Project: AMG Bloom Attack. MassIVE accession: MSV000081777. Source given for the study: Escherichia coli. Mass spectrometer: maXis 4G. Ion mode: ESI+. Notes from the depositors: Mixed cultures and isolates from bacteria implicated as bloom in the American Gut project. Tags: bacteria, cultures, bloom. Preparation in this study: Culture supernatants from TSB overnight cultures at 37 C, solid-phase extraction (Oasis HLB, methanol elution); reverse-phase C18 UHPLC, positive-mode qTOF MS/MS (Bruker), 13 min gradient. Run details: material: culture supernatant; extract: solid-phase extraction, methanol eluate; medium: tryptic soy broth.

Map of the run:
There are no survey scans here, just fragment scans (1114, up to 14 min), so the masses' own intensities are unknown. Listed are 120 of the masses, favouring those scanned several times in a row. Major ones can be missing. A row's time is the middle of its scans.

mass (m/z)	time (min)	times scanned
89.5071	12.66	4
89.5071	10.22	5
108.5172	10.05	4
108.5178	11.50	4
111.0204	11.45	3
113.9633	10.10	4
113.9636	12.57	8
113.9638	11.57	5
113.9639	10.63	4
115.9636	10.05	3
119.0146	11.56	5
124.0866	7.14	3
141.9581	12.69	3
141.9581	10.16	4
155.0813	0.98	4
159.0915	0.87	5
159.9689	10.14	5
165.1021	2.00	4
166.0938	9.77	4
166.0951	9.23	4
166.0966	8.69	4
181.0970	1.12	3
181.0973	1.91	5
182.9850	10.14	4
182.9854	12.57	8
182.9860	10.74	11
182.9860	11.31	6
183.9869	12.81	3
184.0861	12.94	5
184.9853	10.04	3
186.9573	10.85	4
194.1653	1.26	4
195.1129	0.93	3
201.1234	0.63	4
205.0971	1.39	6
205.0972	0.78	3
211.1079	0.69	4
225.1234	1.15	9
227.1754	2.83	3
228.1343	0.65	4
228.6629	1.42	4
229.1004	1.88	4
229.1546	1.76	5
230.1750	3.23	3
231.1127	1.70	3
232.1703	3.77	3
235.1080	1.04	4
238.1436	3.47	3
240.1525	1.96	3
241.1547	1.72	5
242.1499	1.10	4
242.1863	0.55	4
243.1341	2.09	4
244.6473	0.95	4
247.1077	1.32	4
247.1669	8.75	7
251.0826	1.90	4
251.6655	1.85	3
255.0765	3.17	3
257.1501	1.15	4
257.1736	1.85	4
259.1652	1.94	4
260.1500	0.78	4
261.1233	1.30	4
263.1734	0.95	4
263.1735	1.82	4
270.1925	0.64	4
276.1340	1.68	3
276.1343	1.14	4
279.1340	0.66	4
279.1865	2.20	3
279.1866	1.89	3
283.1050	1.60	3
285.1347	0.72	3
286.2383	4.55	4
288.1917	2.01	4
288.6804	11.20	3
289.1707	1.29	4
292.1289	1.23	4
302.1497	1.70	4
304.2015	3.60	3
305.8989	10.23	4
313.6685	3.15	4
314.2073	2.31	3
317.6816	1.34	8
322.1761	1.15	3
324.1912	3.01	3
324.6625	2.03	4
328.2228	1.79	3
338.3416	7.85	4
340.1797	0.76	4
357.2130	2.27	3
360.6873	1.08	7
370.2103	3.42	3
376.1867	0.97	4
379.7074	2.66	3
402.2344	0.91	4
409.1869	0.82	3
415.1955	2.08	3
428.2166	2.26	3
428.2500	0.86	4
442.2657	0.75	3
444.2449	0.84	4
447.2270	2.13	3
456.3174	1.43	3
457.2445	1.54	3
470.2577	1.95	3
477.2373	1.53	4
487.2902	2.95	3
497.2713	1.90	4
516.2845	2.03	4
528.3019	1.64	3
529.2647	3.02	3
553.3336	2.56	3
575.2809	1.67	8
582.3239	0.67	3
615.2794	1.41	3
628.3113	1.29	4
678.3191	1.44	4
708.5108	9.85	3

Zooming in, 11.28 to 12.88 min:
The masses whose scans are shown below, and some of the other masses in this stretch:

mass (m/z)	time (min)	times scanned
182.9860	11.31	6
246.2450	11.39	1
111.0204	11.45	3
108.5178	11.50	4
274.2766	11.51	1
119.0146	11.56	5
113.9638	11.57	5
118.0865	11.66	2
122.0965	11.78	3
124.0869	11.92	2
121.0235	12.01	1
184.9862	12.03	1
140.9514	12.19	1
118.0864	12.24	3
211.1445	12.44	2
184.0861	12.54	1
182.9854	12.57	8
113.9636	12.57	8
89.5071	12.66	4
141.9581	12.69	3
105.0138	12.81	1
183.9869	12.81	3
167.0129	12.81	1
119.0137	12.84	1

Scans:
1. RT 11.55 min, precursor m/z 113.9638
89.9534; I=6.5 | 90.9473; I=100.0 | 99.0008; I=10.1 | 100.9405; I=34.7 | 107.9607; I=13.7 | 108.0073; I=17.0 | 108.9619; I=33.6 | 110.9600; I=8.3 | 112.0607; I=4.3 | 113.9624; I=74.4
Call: Reads as inorganic or metal-containing ion. Confidence 0.80.

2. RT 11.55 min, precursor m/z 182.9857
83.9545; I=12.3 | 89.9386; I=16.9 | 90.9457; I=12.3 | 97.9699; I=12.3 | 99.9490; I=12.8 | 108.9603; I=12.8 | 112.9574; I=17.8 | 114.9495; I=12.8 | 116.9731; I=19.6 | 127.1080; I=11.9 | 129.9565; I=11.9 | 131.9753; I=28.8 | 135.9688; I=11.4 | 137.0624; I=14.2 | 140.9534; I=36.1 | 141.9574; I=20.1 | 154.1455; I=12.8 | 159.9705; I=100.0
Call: Reads as inorganic or metal-containing ion. Confidence 0.65.

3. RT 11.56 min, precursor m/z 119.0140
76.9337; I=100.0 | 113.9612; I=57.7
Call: Reads as inorganic or metal-containing ion. Confidence 0.80.

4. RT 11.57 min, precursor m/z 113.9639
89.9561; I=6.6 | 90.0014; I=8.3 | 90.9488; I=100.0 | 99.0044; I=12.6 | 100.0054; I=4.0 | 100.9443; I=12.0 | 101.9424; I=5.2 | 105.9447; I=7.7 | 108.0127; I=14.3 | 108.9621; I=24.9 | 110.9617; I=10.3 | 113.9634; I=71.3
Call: Reads as inorganic or metal-containing ion. Confidence 0.80.

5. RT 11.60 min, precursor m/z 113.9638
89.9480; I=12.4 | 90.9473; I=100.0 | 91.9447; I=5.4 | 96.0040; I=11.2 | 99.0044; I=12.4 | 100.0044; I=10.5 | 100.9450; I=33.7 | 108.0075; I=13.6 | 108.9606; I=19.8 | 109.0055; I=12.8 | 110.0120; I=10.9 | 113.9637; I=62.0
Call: Reads as inorganic or metal-containing ion. Confidence 0.80.

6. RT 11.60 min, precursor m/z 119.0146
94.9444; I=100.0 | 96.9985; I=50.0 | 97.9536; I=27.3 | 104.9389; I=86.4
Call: Reads as inorganic or metal-containing ion. Confidence 0.65.

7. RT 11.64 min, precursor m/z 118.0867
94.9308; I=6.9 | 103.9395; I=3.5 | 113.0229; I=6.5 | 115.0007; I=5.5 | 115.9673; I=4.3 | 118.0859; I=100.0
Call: Tentative composition C5H12NO2+. A better scan would help confirm this.

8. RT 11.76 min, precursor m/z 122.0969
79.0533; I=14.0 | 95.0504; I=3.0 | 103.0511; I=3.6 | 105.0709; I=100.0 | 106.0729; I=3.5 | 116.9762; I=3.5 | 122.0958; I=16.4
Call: Tentative composition C8H12N+. A better scan would help confirm this.

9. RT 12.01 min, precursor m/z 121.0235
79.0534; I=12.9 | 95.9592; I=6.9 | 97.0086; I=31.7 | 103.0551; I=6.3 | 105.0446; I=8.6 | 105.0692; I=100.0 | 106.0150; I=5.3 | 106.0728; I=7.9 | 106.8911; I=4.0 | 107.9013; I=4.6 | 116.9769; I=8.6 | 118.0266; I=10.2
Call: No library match. Formula: undetermined.

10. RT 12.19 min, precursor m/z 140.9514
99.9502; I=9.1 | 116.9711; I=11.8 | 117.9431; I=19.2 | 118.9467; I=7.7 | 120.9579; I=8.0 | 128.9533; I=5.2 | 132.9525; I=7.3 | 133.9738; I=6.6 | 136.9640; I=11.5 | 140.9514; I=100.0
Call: Reads as inorganic or metal-containing ion. Confidence 0.65.

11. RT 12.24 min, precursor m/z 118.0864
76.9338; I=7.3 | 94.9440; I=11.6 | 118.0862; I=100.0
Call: Tentative composition C5H12NO2+.

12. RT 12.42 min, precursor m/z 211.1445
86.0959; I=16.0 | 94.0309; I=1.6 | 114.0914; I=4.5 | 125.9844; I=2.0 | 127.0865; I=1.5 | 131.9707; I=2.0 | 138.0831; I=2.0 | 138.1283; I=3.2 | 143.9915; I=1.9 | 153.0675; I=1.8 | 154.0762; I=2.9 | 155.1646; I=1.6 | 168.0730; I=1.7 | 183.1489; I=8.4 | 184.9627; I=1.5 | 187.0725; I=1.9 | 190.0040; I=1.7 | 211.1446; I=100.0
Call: Tentatively Cyclo(proline-leucine), CC(C)CC1NC(=O)C2CCCN2C1=O or a related isomer (C11H18N2O2, [M+H]+). Confidence 0.58. Likely class: Carboxylic acids and derivatives.
Fragment ions:
86.0959 C5H12N+
114.0914 C6H12NO+ loss of C5H7NO
127.0865 C6H11N2O+ loss of C5H8O
138.1283 C9H16N+ loss of C2H3NO2
183.1489 C10H19N2O+ loss of CO
211.1446 C11H19N2O2+ (precursor)

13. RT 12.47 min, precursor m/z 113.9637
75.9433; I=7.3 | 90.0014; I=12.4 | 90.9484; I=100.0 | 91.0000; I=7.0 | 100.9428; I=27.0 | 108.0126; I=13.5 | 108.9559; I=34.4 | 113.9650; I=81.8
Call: Reads as inorganic or metal-containing ion. Confidence 0.80.

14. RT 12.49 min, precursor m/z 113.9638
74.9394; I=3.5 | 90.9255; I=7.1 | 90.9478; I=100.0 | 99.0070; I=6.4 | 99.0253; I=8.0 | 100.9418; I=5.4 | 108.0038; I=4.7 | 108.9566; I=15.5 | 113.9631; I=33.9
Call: Reads as inorganic or metal-containing ion. Confidence 0.80.

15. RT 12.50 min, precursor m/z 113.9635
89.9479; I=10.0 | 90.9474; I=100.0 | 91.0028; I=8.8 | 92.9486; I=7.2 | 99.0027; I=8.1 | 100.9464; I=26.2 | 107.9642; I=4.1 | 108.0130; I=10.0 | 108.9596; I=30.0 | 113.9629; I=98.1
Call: Reads as inorganic or metal-containing ion. Confidence 0.80.

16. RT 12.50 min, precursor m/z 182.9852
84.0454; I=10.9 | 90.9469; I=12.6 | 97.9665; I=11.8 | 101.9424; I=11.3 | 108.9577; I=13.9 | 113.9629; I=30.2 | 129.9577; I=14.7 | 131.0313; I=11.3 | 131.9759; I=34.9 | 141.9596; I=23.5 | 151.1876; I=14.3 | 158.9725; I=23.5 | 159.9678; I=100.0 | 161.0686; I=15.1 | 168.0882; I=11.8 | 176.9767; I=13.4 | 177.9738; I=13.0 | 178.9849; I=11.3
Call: Reads as inorganic or metal-containing ion. Confidence 0.65.

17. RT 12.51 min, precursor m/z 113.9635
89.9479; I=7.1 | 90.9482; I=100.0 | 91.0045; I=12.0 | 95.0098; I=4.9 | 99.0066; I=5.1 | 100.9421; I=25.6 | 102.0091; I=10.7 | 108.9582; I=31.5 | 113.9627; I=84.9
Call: Reads as inorganic or metal-containing ion. Confidence 0.80.

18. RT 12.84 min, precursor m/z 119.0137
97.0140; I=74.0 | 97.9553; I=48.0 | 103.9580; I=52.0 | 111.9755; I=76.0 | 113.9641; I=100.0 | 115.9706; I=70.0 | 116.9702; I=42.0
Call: Reads as inorganic or metal-containing ion. Confidence 0.65.

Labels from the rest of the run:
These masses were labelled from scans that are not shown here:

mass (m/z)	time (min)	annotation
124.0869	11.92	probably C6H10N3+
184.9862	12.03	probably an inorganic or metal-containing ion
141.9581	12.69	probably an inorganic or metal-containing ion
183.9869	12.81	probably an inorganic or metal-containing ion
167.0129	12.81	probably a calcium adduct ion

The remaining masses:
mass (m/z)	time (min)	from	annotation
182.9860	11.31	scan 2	probably an inorganic or metal-containing ion
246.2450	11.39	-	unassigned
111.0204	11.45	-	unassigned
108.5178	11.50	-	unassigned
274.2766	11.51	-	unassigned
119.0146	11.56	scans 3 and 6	probably an inorganic or metal-containing ion
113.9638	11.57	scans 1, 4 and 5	probably an inorganic or metal-containing ion
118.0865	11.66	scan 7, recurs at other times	tentatively C5H12NO2+ (perhaps background, or a peak's tail)
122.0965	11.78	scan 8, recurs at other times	tentatively C8H12N+ (perhaps background, or a peak's tail)
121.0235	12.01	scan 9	unassigned
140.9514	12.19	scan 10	probably an inorganic or metal-containing ion
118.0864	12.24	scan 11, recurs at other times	tentatively C5H12NO2+ (perhaps background, or a peak's tail)
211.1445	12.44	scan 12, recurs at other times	tentatively Cyclo(proline-leucine) or an isomer, C11H18N2O2 [M+H]+ (perhaps background, or a peak's tail)
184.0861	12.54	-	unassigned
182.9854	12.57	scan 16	probably an inorganic or metal-containing ion
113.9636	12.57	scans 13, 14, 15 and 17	probably an inorganic or metal-containing ion
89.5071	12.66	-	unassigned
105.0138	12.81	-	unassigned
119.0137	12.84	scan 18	probably an inorganic or metal-containing ion